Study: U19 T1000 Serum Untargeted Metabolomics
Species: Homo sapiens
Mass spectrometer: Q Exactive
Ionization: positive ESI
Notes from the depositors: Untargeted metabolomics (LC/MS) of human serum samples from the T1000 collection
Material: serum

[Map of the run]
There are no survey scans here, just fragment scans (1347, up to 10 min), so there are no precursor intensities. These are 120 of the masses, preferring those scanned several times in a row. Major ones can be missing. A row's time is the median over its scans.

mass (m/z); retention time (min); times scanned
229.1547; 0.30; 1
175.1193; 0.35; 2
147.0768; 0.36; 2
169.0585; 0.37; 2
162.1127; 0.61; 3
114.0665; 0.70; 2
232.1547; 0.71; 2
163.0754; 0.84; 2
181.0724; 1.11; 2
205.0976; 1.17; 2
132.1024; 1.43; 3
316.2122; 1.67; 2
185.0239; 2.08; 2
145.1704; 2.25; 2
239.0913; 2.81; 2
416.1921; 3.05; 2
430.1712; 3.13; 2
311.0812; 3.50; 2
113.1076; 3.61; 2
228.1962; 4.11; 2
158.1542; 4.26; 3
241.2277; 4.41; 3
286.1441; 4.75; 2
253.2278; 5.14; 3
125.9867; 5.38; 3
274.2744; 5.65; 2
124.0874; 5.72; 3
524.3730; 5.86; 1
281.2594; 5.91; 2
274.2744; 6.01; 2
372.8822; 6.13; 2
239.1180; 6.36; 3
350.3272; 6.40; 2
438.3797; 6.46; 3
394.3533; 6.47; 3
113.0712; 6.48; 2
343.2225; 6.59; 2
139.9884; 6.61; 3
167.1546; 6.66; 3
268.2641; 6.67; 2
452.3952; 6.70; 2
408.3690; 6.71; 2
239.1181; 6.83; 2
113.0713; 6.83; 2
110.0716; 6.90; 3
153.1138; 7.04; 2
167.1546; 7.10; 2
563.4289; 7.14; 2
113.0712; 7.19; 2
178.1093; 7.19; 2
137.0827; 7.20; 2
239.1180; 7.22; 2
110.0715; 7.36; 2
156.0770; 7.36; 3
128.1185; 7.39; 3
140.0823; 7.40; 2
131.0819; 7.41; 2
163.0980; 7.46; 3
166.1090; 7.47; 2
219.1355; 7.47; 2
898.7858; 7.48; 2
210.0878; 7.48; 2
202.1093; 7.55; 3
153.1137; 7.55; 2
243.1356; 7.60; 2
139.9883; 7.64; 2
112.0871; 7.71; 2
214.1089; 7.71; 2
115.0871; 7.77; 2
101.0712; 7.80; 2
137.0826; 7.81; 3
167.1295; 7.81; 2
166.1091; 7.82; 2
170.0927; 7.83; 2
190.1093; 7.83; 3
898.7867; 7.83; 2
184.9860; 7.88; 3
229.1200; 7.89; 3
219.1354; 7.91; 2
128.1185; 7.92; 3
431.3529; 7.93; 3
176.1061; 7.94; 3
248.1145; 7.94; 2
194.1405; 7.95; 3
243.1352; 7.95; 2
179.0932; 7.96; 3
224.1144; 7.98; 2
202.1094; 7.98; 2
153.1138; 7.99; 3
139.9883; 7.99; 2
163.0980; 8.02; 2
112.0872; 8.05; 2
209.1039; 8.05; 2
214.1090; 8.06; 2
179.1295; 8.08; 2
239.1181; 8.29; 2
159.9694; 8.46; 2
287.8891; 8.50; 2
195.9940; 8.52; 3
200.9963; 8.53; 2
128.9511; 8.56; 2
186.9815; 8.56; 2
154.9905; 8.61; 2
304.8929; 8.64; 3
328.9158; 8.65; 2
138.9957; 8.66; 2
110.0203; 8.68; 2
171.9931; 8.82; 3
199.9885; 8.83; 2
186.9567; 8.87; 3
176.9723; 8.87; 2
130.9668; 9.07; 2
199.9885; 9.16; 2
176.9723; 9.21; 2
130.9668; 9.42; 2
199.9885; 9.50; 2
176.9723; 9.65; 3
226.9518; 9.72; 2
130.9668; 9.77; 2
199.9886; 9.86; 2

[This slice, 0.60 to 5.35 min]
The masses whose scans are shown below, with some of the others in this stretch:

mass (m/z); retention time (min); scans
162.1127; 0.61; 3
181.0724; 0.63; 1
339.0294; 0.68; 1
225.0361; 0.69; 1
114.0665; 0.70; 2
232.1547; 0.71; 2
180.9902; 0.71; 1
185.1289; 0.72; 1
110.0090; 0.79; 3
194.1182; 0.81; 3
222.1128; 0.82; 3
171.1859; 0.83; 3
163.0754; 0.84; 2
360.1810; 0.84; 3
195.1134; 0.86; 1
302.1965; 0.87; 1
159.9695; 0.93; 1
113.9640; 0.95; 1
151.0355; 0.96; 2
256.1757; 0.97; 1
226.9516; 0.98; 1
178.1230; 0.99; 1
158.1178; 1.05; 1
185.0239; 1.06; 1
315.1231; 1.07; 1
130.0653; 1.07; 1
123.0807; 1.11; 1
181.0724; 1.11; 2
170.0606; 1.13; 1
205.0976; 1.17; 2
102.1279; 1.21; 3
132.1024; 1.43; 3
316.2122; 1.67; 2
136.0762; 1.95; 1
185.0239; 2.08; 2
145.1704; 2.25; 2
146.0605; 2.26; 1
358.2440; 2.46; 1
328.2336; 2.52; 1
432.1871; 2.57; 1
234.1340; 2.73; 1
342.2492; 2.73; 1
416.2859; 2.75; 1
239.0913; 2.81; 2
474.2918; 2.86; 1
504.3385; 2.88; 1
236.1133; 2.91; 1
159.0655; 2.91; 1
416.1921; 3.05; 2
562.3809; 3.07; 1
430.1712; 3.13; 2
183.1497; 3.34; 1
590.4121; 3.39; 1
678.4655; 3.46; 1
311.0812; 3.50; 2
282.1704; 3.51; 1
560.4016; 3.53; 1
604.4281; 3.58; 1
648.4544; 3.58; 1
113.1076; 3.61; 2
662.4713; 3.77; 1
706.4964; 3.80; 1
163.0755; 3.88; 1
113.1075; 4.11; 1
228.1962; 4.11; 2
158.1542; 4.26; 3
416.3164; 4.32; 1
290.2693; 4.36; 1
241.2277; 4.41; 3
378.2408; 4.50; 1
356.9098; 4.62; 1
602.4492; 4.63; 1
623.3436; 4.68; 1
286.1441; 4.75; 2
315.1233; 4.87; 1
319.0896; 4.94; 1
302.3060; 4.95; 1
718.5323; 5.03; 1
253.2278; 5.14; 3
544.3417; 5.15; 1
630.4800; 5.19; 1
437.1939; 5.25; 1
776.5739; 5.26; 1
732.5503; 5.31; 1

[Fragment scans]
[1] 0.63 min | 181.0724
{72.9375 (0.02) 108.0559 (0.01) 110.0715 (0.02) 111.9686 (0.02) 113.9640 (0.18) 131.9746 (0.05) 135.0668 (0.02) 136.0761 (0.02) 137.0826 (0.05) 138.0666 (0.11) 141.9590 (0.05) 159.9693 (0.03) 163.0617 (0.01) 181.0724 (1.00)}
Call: The ion is C7H9N4O2+.

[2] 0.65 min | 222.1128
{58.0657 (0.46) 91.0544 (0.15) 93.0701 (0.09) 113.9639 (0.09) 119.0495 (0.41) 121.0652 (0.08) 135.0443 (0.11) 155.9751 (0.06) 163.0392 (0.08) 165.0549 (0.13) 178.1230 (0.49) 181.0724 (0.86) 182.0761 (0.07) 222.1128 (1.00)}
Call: Likely formula C12H15NO3 ([M+H]+, ion C12H16NO3+).
Peaks: 58.0657 C3H8N+; 91.0544 C7H7+; 93.0701 C7H9+; 119.0495 C8H7O+; 121.0652 C8H9O+; 135.0443 C8H7O2+; 163.0392 C9H7O3+; 165.0549 C9H9O3+; 178.1230 C11H16NO+; 222.1128 C12H16NO3+ (precursor)

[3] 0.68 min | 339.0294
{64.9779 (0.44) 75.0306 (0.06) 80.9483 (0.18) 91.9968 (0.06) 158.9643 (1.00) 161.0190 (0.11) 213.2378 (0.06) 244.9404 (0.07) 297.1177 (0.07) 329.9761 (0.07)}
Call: Likely inorganic or metal-containing ion.

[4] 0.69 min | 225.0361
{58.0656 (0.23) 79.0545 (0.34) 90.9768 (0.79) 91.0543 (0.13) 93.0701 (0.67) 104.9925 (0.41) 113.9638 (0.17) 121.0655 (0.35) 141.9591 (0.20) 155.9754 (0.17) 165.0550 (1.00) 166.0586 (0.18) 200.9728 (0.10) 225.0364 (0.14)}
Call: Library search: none. Formula: undetermined.

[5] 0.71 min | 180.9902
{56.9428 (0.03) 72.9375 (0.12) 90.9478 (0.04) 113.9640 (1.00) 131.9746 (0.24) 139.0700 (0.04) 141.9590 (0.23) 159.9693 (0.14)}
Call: Likely inorganic or metal-containing ion.

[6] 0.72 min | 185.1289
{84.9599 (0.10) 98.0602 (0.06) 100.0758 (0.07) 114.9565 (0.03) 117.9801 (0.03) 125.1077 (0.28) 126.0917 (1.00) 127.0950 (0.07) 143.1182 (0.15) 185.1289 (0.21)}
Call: [M+H]+ of C9H16N2O2; best candidate, uncertain: N-[3-(2-oxopyrrolidin-1-yl)propyl]acetamide, CC(=O)NCCCN1CCCC1=O.
Possible structures for C9H16N2O2 [M+H]+ (probability): N-[3-(2-oxopyrrolidin-1-yl)propyl]acetamide, CC(=O)NCCCN1CCCC1=O (0.51); none of these (0.49)
Peaks: 98.0602 C5H8NO+; 100.0758 C5H10NO+; 125.1077 C7H13N2+; 126.0917 C7H12NO+; 143.1182 C7H15N2O+; 185.1289 C9H17N2O2+ (precursor)

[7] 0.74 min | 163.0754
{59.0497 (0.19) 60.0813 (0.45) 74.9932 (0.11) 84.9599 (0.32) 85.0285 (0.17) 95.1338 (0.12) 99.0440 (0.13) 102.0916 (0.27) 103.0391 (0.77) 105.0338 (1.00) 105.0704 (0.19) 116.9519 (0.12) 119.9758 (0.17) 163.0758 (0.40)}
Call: [M+H]+ of C10H10O2; best candidate, uncertain: Benzoylacetone, CC(=O)CC(=O)c1ccccc1.

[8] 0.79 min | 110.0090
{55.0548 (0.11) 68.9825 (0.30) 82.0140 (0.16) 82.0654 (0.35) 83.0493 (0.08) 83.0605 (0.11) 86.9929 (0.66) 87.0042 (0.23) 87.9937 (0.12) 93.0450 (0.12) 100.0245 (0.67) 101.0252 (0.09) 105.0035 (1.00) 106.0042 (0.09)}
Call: Probably not a sample metabolite as such: magnesium adduct ion, MgC3H4NO2+.

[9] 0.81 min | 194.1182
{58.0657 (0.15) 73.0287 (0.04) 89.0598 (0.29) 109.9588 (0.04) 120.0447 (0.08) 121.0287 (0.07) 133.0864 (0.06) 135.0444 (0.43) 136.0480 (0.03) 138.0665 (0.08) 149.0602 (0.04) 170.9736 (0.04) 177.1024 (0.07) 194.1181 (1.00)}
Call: Ion formula probably C11H16NO2+.
Possible structures for C11H16NO2 [M]+ (probability): (3-carboxyphenyl)methyl-trimethylazanium, C[N+](C)(C)Cc1cccc(C(=O)O)c1 (0.39); (4-carboxyphenyl)methyl-trimethylazanium, C[N+](C)(C)Cc1ccc(C(=O)O)cc1 (0.05); none of these (0.56)
Peaks: 58.0657 C3H8N+; 73.0287 C3H5O2+; 120.0447 C7H6NO+; 121.0287 C7H5O2+; 135.0444 C8H7O2+; 149.0602 C9H9O2+; 194.1181 C11H16NO2+ (precursor)

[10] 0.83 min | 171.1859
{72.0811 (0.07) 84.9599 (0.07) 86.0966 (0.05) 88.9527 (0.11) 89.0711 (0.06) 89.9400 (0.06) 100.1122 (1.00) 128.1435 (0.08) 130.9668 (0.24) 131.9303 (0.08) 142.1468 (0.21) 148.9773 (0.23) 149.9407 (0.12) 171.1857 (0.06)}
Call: Likely formula C10H22N2 ([M+H]+, ion C10H23N2+).
Peaks: 72.0811 C4H10N+; 86.0966 C5H12N+; 100.1122 C6H14N+; 128.1435 C8H18N+; 171.1857 C10H23N2+ (precursor)

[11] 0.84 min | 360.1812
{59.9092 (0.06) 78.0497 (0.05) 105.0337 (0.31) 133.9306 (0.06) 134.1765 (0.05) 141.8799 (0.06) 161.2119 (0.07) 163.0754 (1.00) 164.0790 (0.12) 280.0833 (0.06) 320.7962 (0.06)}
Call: [M+NH4]+ of C20H22O5; best candidate, uncertain: Di(propylene glycol) dibenzoate, CC(COCC(C)OC(=O)c1ccccc1)OC(=O)c1ccccc1. Class: Benzene and substituted derivatives. A better scan would help confirm this.
Possible structures for C20H22O5 [M+NH4]+ (probability): Di(propylene glycol) dibenzoate, CC(COCC(C)OC(=O)c1ccccc1)OC(=O)c1ccccc1 (0.56); 2-(2-benzoyloxypropoxy)propyl benzoate, CC(COC(=O)c1ccccc1)OCC(C)OC(=O)c1ccccc1 (0.10); 2-(1-benzoyloxypropan-2-yloxy)propyl benzoate, CC(COC(=O)c1ccccc1)OC(C)COC(=O)c1ccccc1 (0.05); 3-(3-benzoyloxypropoxy)propyl benzoate, O=C(OCCCOCCCOC(=O)c1ccccc1)c1ccccc1 (0.04); none of these (0.25)
Peaks: 105.0337 C7H5O+; 163.0754 C10H11O2+

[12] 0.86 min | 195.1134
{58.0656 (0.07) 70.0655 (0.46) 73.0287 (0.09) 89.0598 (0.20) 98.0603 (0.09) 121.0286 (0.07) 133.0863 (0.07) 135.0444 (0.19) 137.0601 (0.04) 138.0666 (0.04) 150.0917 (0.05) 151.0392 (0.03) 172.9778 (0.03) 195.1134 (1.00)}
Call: [M+H]+ of C10H14N2O2; a weak lead is O=C1C2CCCN2C(=O)C2CCCN12 or something close to it.
Peaks: 58.0656 C3H8N+; 70.0655 C4H8N+; 73.0287 C3H5O2+; 98.0603 C5H8NO+; 121.0286 C7H5O2+; 135.0444 C8H7O2+; 137.0601 C8H9O2+; 150.0917 C9H12NO+; 195.1134 C10H15N2O2+ (precursor)

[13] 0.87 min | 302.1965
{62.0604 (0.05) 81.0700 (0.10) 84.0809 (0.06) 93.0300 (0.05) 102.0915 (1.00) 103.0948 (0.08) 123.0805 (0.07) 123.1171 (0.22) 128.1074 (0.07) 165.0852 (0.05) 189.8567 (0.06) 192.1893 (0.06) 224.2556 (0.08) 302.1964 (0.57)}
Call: [M+H]+ of C15H27NO5; best candidate, uncertain: CC1(C)CC(OC(=O)CCC(=O)O)CC(C)(C)N1CCO.
Possible structures for C15H27NO5 [M+H]+ (probability): CC1(C)CC(OC(=O)CCC(=O)O)CC(C)(C)N1CCO (0.63); CC1(C)CC(O)CC(C)(C)N1CCOC(=O)CCC(=O)O (0.05); CCON1C(C)(C)CC(OC(=O)CCC(=O)O)CC1(C)C (0.04); CC(O)N1C(C)(C)CC(OC(=O)CCC(=O)O)CC1(C)C (0.03); none of these (0.25)
Peaks: 62.0604 C2H8NO+; 81.0700 C6H9+; 84.0809 C5H10N+; 102.0915 C5H12NO+; 123.0805 C8H11O+; 123.1171 C9H15+; 128.1074 C7H14NO+; 302.1964 C15H28NO5+ (precursor)

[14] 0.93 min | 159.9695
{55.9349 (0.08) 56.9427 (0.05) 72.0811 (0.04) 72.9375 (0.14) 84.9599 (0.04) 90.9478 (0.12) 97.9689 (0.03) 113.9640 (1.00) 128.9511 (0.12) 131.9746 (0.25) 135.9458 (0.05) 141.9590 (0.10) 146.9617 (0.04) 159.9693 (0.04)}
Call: Likely inorganic or metal-containing ion.

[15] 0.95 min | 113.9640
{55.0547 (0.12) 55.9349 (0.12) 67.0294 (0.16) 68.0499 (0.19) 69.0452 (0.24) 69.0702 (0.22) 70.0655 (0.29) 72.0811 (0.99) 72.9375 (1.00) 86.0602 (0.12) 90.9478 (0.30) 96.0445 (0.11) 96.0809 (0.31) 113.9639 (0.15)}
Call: Probably not a sample metabolite as such: iron adduct ion, FeC2H4NO+. A better scan would help confirm this.

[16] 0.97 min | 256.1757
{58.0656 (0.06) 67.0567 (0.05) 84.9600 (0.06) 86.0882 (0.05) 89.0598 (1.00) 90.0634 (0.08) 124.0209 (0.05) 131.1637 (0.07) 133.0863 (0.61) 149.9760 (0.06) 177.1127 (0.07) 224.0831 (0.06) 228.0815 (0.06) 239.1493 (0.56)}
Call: Likely pentaethylene glycol, OCCOCCOCCOCCOCCO (C10H22O6, [M+NH4]+).
Possible structures for C10H22O6 [M+NH4]+ (probability): pentaethylene glycol, OCCOCCOCCOCCOCCO (0.89); none of these (0.11)
Peaks: 89.0598 C4H9O2+; 133.0863 C6H13O3+; 177.1127 C8H17O4+; 239.1493 C10H23O6+

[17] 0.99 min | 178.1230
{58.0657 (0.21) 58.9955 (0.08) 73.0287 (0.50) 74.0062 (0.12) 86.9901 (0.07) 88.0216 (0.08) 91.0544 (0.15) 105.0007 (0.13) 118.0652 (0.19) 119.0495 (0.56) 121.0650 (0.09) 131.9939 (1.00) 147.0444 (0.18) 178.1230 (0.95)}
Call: Likely formula C11H15NO ([M+H]+, ion C11H16NO+).

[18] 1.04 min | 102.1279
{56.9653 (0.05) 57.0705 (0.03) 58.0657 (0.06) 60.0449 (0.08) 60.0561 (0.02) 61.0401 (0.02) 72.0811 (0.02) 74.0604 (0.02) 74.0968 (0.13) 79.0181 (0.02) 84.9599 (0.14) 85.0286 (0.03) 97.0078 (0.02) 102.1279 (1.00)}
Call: Ion formula probably C6H16N+.

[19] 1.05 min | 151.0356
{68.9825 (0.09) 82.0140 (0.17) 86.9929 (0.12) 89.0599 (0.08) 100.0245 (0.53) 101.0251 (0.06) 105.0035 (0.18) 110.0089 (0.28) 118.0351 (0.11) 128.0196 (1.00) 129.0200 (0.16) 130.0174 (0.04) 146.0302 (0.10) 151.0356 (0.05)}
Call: Probably not a sample metabolite as such: magnesium adduct ion, MgC5H7N2O2+.

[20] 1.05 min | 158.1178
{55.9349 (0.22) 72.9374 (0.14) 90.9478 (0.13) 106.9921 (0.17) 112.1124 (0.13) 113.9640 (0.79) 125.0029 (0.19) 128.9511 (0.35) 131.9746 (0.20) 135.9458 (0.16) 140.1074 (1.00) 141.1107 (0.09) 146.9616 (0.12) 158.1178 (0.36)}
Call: The ion is C8H16NO2+. Much of the strong signal is not assigned to this ion.

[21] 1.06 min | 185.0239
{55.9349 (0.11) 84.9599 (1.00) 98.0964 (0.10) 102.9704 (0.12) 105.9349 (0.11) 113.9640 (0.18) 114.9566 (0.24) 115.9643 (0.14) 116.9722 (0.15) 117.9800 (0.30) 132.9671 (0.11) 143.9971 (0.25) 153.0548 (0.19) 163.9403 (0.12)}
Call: Likely inorganic or metal-containing ion.

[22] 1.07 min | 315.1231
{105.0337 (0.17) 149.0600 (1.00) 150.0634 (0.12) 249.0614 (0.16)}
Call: Ion formula probably C18H19O5+. This ion alone may not settle the call.
Peaks: 105.0337 C7H5O+; 149.0600 C9H9O2+

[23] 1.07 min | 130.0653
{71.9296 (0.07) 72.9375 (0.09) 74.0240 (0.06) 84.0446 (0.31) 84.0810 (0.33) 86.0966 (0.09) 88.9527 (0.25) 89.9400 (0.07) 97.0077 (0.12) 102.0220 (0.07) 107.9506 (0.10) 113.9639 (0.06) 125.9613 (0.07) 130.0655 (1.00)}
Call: Ion formula probably C9H8N+. May be an in-source fragment.

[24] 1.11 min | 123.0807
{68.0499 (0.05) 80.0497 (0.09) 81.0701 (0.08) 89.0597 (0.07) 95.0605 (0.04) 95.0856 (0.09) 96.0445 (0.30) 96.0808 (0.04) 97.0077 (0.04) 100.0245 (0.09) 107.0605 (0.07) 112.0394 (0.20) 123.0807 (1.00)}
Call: The ion is C8H11O+. A better scan would help confirm this.

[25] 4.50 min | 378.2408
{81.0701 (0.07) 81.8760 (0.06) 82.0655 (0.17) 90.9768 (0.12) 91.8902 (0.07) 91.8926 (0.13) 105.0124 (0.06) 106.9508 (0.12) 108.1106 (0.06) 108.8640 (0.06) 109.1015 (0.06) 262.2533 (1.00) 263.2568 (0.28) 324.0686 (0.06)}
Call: The ion is C18H37NO5P+. Much of the strong signal is not assigned to this ion.

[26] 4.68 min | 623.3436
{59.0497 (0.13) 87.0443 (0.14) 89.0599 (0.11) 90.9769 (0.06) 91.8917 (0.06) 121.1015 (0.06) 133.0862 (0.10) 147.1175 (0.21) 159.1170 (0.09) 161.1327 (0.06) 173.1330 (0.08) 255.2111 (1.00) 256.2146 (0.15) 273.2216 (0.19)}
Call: Ion formula probably C33H51O11+.
Peaks: 59.0497 C3H7O+; 87.0443 C4H7O2+; 89.0599 C4H9O2+; 121.1015 C9H13+; 133.0862 C6H13O3+; 147.1175 C11H15+; 159.1170 C12H15+; 161.1327 C12H17+; 173.1330 C13H17+; 255.2111 C19H27+; 273.2216 C19H29O+

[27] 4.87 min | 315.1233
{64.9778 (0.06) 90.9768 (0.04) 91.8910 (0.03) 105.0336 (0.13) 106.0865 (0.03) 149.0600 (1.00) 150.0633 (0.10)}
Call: [M+H]+ of C18H18O5; best candidate, uncertain: Diethylene glycol dibenzoate, O=C(OCCOCCOC(=O)c1ccccc1)c1ccccc1.
Possible structures for C18H18O5 [M+H]+ (probability): Diethylene glycol dibenzoate, O=C(OCCOCCOC(=O)c1ccccc1)c1ccccc1 (0.67); none of these (0.33)
Peaks: 105.0336 C7H5O+; 149.0600 C9H9O2+

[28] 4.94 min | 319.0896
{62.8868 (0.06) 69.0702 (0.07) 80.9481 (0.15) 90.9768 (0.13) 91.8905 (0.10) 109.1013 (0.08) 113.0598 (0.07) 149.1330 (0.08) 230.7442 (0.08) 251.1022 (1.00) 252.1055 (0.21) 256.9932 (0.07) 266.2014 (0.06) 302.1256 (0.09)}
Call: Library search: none. Formula: undetermined. Low-mass fragments fit 113.0598 C6H9O2+, 109.1013 C8H13+, 69.0702 C5H9+.

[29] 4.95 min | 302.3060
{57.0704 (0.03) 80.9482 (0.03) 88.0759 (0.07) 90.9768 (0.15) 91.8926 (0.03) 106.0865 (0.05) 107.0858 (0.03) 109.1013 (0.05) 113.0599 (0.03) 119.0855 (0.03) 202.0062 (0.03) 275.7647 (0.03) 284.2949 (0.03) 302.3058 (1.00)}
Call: The ion is C18H40NO2+.

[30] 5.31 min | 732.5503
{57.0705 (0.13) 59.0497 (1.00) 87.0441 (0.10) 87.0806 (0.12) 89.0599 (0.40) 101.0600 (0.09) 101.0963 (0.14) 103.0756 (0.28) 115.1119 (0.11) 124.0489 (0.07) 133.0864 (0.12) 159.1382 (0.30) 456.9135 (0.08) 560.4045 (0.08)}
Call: Likely formula C36H74O13 ([M+NH4]+, ion C36H78NO13+). Class: Organooxygen compounds.
Peaks: 57.0705 C4H9+; 59.0497 C3H7O+; 87.0441 C4H7O2+; 87.0806 C5H11O+; 89.0599 C4H9O2+; 101.0600 C5H9O2+; 101.0963 C6H13O+; 103.0756 C5H11O2+; 115.1119 C7H15O+; 133.0864 C6H13O3+; 159.1382 C9H19O2+

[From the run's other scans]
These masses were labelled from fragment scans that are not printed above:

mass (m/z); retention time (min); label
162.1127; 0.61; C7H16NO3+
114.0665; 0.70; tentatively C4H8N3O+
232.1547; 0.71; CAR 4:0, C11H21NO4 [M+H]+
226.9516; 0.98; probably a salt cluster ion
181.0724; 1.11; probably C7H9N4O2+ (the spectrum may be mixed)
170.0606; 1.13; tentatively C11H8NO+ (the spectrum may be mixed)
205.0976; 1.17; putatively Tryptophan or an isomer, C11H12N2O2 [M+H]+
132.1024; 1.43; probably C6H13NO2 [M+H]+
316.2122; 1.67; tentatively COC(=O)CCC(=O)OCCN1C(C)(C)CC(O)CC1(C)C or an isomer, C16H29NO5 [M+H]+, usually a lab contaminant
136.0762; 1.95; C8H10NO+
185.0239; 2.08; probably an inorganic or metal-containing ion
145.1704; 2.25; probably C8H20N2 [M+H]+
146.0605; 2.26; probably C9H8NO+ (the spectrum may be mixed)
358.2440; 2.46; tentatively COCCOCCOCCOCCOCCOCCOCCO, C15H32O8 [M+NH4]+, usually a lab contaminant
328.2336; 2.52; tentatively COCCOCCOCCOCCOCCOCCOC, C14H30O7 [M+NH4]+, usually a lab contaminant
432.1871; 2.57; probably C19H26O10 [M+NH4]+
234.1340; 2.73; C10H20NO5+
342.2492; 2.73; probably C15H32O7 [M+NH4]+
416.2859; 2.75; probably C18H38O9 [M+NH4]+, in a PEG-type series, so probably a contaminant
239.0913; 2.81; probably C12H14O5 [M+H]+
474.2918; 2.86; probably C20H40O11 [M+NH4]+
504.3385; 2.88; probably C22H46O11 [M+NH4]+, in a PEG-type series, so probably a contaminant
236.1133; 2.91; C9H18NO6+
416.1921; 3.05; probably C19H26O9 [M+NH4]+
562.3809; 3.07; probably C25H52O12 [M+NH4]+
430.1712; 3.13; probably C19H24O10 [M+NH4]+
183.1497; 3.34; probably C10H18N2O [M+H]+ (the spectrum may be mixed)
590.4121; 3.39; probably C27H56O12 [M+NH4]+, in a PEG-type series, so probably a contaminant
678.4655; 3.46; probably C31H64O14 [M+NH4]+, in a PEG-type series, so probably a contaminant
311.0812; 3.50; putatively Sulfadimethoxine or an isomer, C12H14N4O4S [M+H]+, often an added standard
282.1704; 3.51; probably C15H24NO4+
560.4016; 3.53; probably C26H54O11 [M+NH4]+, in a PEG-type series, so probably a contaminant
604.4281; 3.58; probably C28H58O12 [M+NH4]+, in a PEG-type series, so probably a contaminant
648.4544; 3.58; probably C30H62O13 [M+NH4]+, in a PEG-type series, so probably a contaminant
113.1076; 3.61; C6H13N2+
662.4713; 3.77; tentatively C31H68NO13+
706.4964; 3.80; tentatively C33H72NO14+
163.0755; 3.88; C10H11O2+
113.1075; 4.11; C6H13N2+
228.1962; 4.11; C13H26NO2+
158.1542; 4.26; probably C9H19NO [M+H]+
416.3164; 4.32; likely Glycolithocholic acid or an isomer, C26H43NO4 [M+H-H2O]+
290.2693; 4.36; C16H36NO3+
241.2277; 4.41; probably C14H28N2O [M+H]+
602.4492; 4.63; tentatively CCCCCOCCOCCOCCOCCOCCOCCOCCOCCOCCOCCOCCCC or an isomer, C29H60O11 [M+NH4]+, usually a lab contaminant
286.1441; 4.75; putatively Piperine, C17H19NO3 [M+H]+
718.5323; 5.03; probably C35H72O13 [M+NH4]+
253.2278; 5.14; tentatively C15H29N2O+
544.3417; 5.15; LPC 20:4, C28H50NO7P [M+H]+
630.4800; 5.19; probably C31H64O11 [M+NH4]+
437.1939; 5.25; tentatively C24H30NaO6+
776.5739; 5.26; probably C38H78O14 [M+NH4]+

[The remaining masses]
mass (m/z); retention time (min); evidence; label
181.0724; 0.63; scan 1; probably C7H9N4O2+
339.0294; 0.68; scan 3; probably an inorganic or metal-containing ion
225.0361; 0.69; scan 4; unlabelled
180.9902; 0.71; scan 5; probably an inorganic or metal-containing ion
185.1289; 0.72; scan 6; tentatively N-[3-(2-oxopyrrolidin-1-yl)propyl]acetamide, C9H16N2O2 [M+H]+
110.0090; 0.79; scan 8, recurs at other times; probably a magnesium adduct ion (perhaps background, or a peak's tail)
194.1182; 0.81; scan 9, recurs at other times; tentatively C11H16NO2+ (perhaps background, or a peak's tail)
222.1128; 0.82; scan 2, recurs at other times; probably C12H15NO3 [M+H]+ (perhaps background, or a peak's tail)
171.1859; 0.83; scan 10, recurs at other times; probably C10H22N2 [M+H]+ (perhaps background, or a peak's tail)
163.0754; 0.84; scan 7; tentatively Benzoylacetone, C10H10O2 [M+H]+
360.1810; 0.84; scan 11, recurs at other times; tentatively Di(propylene glycol) dibenzoate, C20H22O5 [M+NH4]+, usually a lab contaminant (perhaps background, or a peak's tail)
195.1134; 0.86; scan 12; tentatively O=C1C2CCCN2C(=O)C2CCCN12 or an isomer, C10H14N2O2 [M+H]+
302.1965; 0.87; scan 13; tentatively CC1(C)CC(OC(=O)CCC(=O)O)CC(C)(C)N1CCO, C15H27NO5 [M+H]+, usually a lab contaminant
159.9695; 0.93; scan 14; probably an inorganic or metal-containing ion
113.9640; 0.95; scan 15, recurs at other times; probably an iron adduct ion (perhaps background, or a peak's tail)
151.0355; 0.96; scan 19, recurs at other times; probably a magnesium adduct ion (perhaps background, or a peak's tail)
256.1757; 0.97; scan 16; likely pentaethylene glycol, C10H22O6 [M+NH4]+, usually a lab contaminant
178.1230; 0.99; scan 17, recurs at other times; probably C11H15NO [M+H]+ (perhaps background, or a peak's tail)
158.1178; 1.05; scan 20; probably C8H16NO2+ (the spectrum may be mixed)
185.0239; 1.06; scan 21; probably an inorganic or metal-containing ion
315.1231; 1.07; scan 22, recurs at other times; tentatively C18H19O5+ (perhaps background, or a peak's tail)
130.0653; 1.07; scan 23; tentatively C9H8N+
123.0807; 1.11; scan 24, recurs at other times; probably C8H11O+ (perhaps background, or a peak's tail)
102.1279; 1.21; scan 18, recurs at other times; tentatively C6H16N+ (perhaps background, or a peak's tail)
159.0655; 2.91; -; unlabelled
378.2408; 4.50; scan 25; probably C18H37NO5P+ (the spectrum may be mixed)
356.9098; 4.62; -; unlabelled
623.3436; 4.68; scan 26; tentatively C33H51O11+
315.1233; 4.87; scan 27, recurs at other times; tentatively Diethylene glycol dibenzoate, C18H18O5 [M+H]+, usually a lab contaminant (perhaps background, or a peak's tail)
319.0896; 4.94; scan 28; unlabelled
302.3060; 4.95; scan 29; probably C18H40NO2+
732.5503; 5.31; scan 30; probably C36H74O13 [M+NH4]+